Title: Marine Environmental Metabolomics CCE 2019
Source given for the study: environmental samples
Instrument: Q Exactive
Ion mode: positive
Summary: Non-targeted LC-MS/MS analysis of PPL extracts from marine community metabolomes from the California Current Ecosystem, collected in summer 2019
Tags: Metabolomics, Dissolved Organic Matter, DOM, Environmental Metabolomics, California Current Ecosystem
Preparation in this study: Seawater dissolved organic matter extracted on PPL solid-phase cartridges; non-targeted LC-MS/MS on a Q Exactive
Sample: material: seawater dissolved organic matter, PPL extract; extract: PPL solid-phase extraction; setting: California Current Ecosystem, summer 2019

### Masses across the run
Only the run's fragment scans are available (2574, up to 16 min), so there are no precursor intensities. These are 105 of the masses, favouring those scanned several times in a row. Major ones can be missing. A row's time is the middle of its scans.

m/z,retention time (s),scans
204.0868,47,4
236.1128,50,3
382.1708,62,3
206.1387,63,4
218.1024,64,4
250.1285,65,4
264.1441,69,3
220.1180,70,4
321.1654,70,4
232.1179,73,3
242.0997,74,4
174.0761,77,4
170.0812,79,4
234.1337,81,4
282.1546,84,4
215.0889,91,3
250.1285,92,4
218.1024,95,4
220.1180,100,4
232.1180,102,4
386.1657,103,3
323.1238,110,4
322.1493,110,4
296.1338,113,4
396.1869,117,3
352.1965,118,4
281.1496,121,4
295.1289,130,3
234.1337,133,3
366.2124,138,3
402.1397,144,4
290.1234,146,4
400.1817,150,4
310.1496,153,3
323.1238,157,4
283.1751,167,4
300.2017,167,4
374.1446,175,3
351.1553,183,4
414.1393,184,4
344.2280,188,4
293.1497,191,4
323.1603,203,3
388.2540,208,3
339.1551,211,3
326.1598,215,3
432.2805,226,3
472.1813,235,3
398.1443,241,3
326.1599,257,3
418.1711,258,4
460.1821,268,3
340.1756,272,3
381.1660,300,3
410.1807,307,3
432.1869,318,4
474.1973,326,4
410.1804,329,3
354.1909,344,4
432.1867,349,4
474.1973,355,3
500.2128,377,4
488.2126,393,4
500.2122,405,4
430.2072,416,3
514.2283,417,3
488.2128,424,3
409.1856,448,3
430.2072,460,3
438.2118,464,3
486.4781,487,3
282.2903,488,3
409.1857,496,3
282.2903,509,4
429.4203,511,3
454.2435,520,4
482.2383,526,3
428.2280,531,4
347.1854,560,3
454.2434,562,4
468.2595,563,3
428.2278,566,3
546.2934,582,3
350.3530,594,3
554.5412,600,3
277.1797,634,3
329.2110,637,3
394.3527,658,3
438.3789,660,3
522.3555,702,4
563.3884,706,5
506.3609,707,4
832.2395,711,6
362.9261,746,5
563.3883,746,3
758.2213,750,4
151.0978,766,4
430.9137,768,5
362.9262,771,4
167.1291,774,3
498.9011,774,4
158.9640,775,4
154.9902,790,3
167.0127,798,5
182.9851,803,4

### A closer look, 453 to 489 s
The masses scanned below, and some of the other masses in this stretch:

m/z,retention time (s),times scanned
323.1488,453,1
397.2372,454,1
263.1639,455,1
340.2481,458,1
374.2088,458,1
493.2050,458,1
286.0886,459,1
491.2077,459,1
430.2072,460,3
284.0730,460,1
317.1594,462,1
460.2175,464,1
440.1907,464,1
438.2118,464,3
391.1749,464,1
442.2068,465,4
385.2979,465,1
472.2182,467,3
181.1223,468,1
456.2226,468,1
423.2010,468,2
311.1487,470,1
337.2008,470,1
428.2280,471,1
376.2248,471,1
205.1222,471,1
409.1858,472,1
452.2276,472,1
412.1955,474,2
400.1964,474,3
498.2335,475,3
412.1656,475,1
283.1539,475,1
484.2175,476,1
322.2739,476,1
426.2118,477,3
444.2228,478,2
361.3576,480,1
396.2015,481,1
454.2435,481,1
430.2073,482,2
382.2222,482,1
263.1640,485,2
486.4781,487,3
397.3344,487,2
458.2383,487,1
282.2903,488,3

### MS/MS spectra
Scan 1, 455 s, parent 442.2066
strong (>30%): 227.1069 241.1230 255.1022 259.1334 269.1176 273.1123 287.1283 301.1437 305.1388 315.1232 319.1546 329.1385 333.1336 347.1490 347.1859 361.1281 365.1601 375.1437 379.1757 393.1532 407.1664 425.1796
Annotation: C21H32NO9+; most likely C21H28O9 as [M+NH4]+. No structure assigned.
Peak formulas, by exact mass:
227.1069 C15H15O2+
241.1230 C16H17O2+
259.1334 C16H19O3+ (C5H13NO6 lost)
301.1437 C18H21O4+
305.1388 C17H21O5+ (C4H11NO4 lost)
315.1232 C18H19O5+
319.1546 C18H23O5+ (C3H9NO4 lost)
329.1385 C19H21O5+
333.1336 C18H21O6+
347.1490 C19H23O6+
347.1859 C20H27O5+ (CH5NO4 lost)
361.1281 C19H21O7+
365.1601 C19H25O7+ (C2H7NO2 lost)
375.1437 C20H23O7+
379.1757 C20H27O7+ (CH5NO2 lost)

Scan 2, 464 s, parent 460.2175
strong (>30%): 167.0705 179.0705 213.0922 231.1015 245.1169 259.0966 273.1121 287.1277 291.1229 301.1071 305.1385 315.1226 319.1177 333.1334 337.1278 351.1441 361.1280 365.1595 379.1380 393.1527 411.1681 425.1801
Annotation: C21H34NO10+; most likely C21H30O10 as [M+NH4]+. No structure assigned.

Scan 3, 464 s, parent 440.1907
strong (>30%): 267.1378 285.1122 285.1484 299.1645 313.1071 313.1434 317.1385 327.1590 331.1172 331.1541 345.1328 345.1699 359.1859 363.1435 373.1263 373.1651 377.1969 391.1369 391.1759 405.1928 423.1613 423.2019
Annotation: C21H30NO9+; most likely C21H26O9 as [M+NH4]+. No structure assigned.

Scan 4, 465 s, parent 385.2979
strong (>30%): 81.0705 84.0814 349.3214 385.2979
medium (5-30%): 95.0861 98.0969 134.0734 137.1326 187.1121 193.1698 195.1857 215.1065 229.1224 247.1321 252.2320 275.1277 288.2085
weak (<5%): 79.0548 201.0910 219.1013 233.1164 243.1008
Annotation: Neutral losses: HCl to 349.3214. By mass alone: 137.1326 C10H17+, 98.0969 C6H12N+, 95.0861 C7H11+, 84.0814 C5H10N+, 81.0705 C6H9+, 79.0548 C6H7+.

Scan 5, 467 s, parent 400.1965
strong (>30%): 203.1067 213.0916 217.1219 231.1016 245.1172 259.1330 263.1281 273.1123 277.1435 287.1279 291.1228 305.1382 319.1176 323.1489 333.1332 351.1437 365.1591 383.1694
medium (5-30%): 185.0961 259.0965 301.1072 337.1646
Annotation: C19H30NO8+; most likely C19H26O8 as [M+NH4]+. No structure assigned.
Peak formulas, by exact mass:
185.0961 C13H13O+
203.1067 C13H15O2+ (C6H15NO6 lost)
213.0916 C14H13O2+
259.1330 C16H19O3+
263.1281 C15H19O4+ (C4H11NO4 lost)
273.1123 C16H17O4+
277.1435 C16H21O4+ (C3H9NO4 lost)
287.1279 C17H19O4+
291.1228 C16H19O5+
301.1072 C17H17O5+
305.1382 C17H21O5+
319.1176 C17H19O6+
323.1489 C17H23O6+ (C2H7NO2 lost)
333.1332 C18H21O6+
337.1646 C18H25O6+ (CH5NO2 lost)
351.1437 C18H23O7+

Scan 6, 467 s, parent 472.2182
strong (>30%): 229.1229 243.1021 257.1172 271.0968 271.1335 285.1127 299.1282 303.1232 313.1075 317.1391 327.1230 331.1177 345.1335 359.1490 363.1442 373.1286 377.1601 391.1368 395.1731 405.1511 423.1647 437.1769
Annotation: C22H34NO10+; most likely C22H30O10 as [M+NH4]+. No structure assigned.
Peak formulas, by exact mass:
229.1229 C15H17O2+
243.1021 C15H15O3+
257.1172 C16H17O3+
327.1230 C19H19O5+
345.1335 C19H21O6+
359.1490 C20H23O6+
363.1442 C19H23O7+
373.1286 C20H21O7+
377.1601 C20H25O7+

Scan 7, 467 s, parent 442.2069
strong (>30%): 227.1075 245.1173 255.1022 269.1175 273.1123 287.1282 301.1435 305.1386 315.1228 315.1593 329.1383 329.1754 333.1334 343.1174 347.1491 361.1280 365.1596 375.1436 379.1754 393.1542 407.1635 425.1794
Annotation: C21H32NO9+; most likely C21H28O9 as [M+NH4]+. No structure assigned.
Peak formulas, by exact mass:
227.1075 C15H15O2+
245.1173 C15H17O3+ (C6H15NO6 lost)
301.1435 C18H21O4+
305.1386 C17H21O5+ (C4H11NO4 lost)
315.1228 C18H19O5+
315.1593 C19H23O4+
329.1383 C19H21O5+
329.1754 C20H25O4+
333.1334 C18H21O6+
347.1491 C19H23O6+
365.1596 C19H25O7+ (C2H7NO2 lost)
375.1436 C20H23O7+
379.1754 C20H27O7+ (CH5NO2 lost)
393.1542 C20H25O8+

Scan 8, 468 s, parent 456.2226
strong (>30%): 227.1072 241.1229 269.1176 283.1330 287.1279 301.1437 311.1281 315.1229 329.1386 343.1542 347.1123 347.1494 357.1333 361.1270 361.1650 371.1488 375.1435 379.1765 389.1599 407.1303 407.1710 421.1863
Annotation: C22H34NO9+; most likely C22H30O9 as [M+NH4]+. No structure assigned.
Peak formulas, by exact mass:
227.1072 C15H15O2+
241.1229 C16H17O2+
311.1281 C19H19O4+
329.1386 C19H21O5+
343.1542 C20H23O5+
347.1494 C19H23O6+
357.1333 C20H21O6+
361.1650 C20H25O6+
371.1488 C21H23O6+
379.1765 C20H27O7+ (C2H7NO2 lost)
389.1599 C21H25O7+
407.1710 C21H27O8+
421.1863 C22H29O8+ (H2O + NH3 lost)

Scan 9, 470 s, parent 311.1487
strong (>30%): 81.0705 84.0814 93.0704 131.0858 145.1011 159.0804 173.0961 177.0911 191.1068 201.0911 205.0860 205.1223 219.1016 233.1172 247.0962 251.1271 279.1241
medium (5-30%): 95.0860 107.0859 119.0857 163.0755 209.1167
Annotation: Neutral losses: CH4O to 279.1241, C6H12O6 to 131.0858. By mass alone: 145.1011 C11H13+, 131.0858 C10H11+, 119.0857 C9H11+, 107.0859 C8H11+, 95.0860 C7H11+, 93.0704 C7H9+, 84.0814 C5H10N+, 81.0705 C6H9+.

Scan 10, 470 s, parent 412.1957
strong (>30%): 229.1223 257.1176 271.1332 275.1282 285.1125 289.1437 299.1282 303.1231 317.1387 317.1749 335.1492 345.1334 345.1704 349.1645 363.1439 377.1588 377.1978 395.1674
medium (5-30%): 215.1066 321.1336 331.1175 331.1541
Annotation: C20H30NO8+; most likely C20H26O8 as [M+NH4]+. No structure assigned.
Peak formulas, by exact mass:
215.1066 C14H15O2+ (C6H15NO6 lost)
229.1223 C15H17O2+ (C5H13NO6 lost)
271.1332 C17H19O3+
275.1282 C16H19O4+ (C4H11NO4 lost)
285.1125 C17H17O4+
289.1437 C17H21O4+ (C3H9NO4 lost)
299.1282 C18H19O4+
303.1231 C17H19O5+
317.1387 C18H21O5+
317.1749 C19H25O4+ (CH5NO4 lost)
321.1336 C17H21O6+ (C3H9NO2 lost)
331.1175 C18H19O6+
331.1541 C19H23O5+
335.1492 C18H23O6+ (C2H7NO2 lost)
345.1334 C19H21O6+
349.1645 C19H25O6+ (CH5NO2 lost)
363.1439 C19H23O7+

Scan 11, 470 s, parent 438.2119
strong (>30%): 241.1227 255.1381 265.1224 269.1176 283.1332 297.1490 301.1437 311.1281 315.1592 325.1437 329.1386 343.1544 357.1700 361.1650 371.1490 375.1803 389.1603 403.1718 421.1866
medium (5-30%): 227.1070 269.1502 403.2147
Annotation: The ion is C22H32NO8+.
Peak formulas, by exact mass:
227.1070 C15H15O2+
241.1227 C16H17O2+ (C6H15NO6 lost)
255.1381 C17H19O2+ (C5H13NO6 lost)
297.1490 C19H21O3+
301.1437 C18H21O4+ (C4H11NO4 lost)
311.1281 C19H19O4+
315.1592 C19H23O4+ (C3H9NO4 lost)
325.1437 C20H21O4+
329.1386 C19H21O5+
343.1544 C20H23O5+
357.1700 C21H25O5+
361.1650 C20H25O6+ (C2H7NO2 lost)
371.1490 C21H23O6+
375.1803 C21H27O6+ (CH5NO2 lost)
389.1603 C21H25O7+
421.1866 C22H29O8+ (NH3 lost)

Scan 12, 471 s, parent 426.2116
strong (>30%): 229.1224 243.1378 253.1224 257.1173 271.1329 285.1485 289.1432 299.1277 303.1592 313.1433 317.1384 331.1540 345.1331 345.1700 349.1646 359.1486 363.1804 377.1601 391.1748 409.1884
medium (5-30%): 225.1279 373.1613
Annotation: C21H32NO8+; most likely C21H28O8 as [M+NH4]+. No structure assigned.
Peak formulas, by exact mass:
225.1279 C16H17O+
229.1224 C15H17O2+ (C6H15NO6 lost)
243.1378 C16H19O2+ (C5H13NO6 lost)
285.1485 C18H21O3+
299.1277 C18H19O4+
303.1592 C18H23O4+ (C3H9NO4 lost)
313.1433 C19H21O4+
317.1384 C18H21O5+
331.1540 C19H23O5+
345.1331 C19H21O6+
345.1700 C20H25O5+
349.1646 C19H25O6+ (C2H7NO2 lost)
363.1804 C20H27O6+ (CH5NO2 lost)
377.1601 C20H25O7+
409.1884 C21H29O8+ (NH3 lost)

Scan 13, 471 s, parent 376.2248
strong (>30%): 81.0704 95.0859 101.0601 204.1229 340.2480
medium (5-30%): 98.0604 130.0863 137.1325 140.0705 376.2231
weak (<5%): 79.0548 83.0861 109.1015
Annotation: Neutral losses: HCl to 340.2480. By mass alone: 137.1325 C10H17+, 130.0863 C6H12NO2+, 101.0601 C5H9O2+, 98.0604 C5H8NO+, 95.0859 C7H11+, 81.0704 C6H9+.

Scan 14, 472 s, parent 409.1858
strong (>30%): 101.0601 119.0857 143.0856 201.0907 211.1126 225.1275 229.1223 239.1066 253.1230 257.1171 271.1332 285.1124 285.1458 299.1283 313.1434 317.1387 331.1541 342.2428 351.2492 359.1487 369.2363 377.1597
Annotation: C21H29O8+; most likely C21H28O8 as [M+H]+. No structure assigned.
Peak formulas, by exact mass:
101.0601 C5H9O2+
119.0857 C9H11+
143.0856 C11H11+
201.0907 C13H13O2+
211.1126 C15H15O+ (C6H14O7 lost)
225.1275 C16H17O+ (C5H12O7 lost)
229.1223 C15H17O2+ (C6H12O6 lost)
257.1171 C16H17O3+ (C5H12O5 lost)
271.1332 C17H19O3+ (C4H10O5 lost)
299.1283 C18H19O4+
313.1434 C19H21O4+
317.1387 C18H21O5+ (C3H8O3 lost)
331.1541 C19H23O5+ (C2H6O3 lost)
359.1487 C20H23O6+
377.1597 C20H25O7+ (CH4O lost)

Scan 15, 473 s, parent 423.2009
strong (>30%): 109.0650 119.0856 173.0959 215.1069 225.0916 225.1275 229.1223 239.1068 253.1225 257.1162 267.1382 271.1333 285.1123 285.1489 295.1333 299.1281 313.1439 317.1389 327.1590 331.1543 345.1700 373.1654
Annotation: C22H31O8+; most likely C22H30O8 as [M+H]+. No structure assigned.
Peak formulas, by exact mass:
109.0650 C7H9O+
119.0856 C9H11+
173.0959 C12H13O+
215.1069 C14H15O2+
225.0916 C15H13O2+
225.1275 C16H17O+ (C6H14O7 lost)
229.1223 C15H17O2+ (C7H14O6 lost)
271.1333 C17H19O3+ (C5H12O5 lost)
285.1489 C18H21O3+ (C4H10O5 lost)
295.1333 C19H19O3+
313.1439 C19H21O4+
317.1389 C18H21O5+ (C4H10O3 lost)
327.1590 C20H23O4+
331.1543 C19H23O5+ (C3H8O3 lost)
345.1700 C20H25O5+ (C2H6O3 lost)
373.1654 C21H25O6+

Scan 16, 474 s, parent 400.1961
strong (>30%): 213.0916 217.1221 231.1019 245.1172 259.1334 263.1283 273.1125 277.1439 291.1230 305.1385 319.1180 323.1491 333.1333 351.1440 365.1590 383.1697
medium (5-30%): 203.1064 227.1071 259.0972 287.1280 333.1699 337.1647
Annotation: C19H30NO8+; most likely C19H26O8 as [M+NH4]+. No structure assigned.
Peak formulas, by exact mass:
203.1064 C13H15O2+ (C6H15NO6 lost)
213.0916 C14H13O2+
217.1221 C14H17O2+ (C5H13NO6 lost)
259.1334 C16H19O3+
263.1283 C15H19O4+ (C4H11NO4 lost)
273.1125 C16H17O4+
277.1439 C16H21O4+ (C3H9NO4 lost)
287.1280 C17H19O4+
291.1230 C16H19O5+
305.1385 C17H21O5+
319.1180 C17H19O6+
323.1491 C17H23O6+ (C2H7NO2 lost)
333.1333 C18H21O6+
337.1647 C18H25O6+ (CH5NO2 lost)
351.1440 C18H23O7+

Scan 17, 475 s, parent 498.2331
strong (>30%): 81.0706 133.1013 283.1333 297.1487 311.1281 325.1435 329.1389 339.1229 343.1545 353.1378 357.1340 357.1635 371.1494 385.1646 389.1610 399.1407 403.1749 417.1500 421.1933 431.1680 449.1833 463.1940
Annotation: Best ion formula, uncertain: C24H36NO10+.
Peak formulas, by exact mass:
81.0706 C6H9+
133.1013 C10H13+
371.1494 C21H23O6+
385.1646 C22H25O6+
389.1610 C21H25O7+
403.1749 C22H27O7+
449.1833 C23H29O9+

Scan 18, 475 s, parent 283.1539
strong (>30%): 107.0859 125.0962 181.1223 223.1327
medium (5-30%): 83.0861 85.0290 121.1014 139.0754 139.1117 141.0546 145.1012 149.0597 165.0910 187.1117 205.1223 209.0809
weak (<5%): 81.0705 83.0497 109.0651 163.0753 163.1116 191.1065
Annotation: C15H23O5+; most likely C15H22O5 as [M+H]+. No structure assigned.
Peak formulas, by exact mass:
81.0705 C6H9+
83.0497 C5H7O+
83.0861 C6H11+
85.0290 C4H5O2+ (C11H18O3 lost)
107.0859 C8H11+ (C7H12O5 lost)
121.1014 C9H13+ (C6H10O5 lost)
125.0962 C8H13O+ (C7H10O4 lost)
139.0754 C8H11O2+ (C7H12O3 lost)
139.1117 C9H15O+ (C6H8O4 lost)
141.0546 C7H9O3+ (C8H14O2 lost)
145.1012 C11H13+ (C4H10O5 lost)
149.0597 C9H9O2+ (C6H14O3 lost)
163.0753 C10H11O2+ (C5H12O3 lost)
163.1116 C11H15O+ (C4H8O4 lost)
165.0910 C10H13O2+ (C5H10O3 lost)
181.1223 C11H17O2+ (C4H6O3 lost)
187.1117 C13H15O+
191.1065 C12H15O2+ (C3H8O3 lost)
205.1223 C13H17O2+ (C2H6O3 lost)
209.0809 C11H13O4+ (C4H10O lost)
223.1327 C13H19O3+ (C2H4O2 lost)

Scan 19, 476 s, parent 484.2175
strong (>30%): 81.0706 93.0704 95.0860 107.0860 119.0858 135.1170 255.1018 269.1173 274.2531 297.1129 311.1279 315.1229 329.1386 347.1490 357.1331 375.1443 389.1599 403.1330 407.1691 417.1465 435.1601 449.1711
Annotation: The ion is C23H34NO10+.
Peak formulas, by exact mass:
81.0706 C6H9+
93.0704 C7H9+
95.0860 C7H11+
107.0860 C8H11+
119.0858 C9H11+
135.1170 C10H15+
255.1018 C16H15O3+
274.2531 C19H32N+
347.1490 C19H23O6+ (C4H11NO4 lost)
357.1331 C20H21O6+
375.1443 C20H23O7+
389.1599 C21H25O7+

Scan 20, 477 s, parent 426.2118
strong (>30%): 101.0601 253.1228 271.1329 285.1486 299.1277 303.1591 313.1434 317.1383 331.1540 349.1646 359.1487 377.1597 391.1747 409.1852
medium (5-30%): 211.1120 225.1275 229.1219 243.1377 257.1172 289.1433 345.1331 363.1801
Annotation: C21H32NO8+; most likely C21H28O8 as [M+NH4]+. No structure assigned.
Peak formulas, by exact mass:
101.0601 C5H9O2+
211.1120 C15H15O+
225.1275 C16H17O+
285.1486 C18H21O3+
289.1433 C17H21O4+ (C4H11NO4 lost)
299.1277 C18H19O4+
303.1591 C18H23O4+ (C3H9NO4 lost)
313.1434 C19H21O4+
317.1383 C18H21O5+
331.1540 C19H23O5+
349.1646 C19H25O6+ (C2H7NO2 lost)
359.1487 C20H23O6+
363.1801 C20H27O6+ (CH5NO2 lost)
377.1597 C20H25O7+

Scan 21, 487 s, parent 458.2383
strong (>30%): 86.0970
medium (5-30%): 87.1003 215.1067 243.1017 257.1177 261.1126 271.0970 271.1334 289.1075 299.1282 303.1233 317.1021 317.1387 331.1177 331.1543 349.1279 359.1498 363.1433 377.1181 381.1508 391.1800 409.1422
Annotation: Best ion formula, uncertain: C22H36NO9+. This ion alone may not settle the call. Some main peaks are unassigned, so the spectrum may be mixed.

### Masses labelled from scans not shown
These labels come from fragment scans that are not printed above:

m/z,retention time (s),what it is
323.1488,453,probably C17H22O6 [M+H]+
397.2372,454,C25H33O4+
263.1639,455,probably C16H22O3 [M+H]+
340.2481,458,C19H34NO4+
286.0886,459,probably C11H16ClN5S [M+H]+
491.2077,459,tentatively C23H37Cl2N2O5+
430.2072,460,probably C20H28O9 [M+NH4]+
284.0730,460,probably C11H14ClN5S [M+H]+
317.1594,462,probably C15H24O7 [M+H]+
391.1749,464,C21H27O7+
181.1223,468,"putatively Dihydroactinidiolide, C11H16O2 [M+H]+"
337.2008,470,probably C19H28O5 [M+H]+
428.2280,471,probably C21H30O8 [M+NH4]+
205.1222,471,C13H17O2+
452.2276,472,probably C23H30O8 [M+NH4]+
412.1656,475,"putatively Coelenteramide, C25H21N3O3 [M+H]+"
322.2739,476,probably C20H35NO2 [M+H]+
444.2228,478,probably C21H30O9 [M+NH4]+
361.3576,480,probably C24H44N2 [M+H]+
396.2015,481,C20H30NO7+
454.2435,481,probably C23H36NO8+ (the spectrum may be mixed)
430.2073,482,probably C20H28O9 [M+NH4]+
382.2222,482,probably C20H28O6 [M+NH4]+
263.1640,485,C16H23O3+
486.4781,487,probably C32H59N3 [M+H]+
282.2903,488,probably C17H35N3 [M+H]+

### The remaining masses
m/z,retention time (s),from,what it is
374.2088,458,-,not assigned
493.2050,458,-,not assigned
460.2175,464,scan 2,probably C21H30O10 [M+NH4]+
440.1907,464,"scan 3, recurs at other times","probably C21H26O9 [M+NH4]+ (perhaps background, or a peak's tail)"
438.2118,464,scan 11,C22H32NO8+
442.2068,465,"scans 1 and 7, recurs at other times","probably C21H28O9 [M+NH4]+ (perhaps background, or a peak's tail)"
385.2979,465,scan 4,not assigned
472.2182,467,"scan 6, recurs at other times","probably C22H30O10 [M+NH4]+ (perhaps background, or a peak's tail)"
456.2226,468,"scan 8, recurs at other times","probably C22H30O9 [M+NH4]+ (perhaps background, or a peak's tail)"
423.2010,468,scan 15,probably C22H30O8 [M+H]+
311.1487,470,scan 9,not assigned
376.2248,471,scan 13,not assigned
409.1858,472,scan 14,probably C21H28O8 [M+H]+
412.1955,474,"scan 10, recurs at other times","probably C20H26O8 [M+NH4]+ (perhaps background, or a peak's tail)"
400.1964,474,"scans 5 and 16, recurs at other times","probably C19H26O8 [M+NH4]+ (perhaps background, or a peak's tail)"
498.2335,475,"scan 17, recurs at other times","tentatively C24H36NO10+ (perhaps background, or a peak's tail)"
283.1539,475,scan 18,probably C15H22O5 [M+H]+
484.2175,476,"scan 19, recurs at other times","C23H34NO10+ (perhaps background, or a peak's tail)"
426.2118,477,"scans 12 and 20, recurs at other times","probably C21H28O8 [M+NH4]+ (perhaps background, or a peak's tail)"
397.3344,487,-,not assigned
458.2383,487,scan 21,tentatively C22H36NO9+ (the spectrum may be mixed)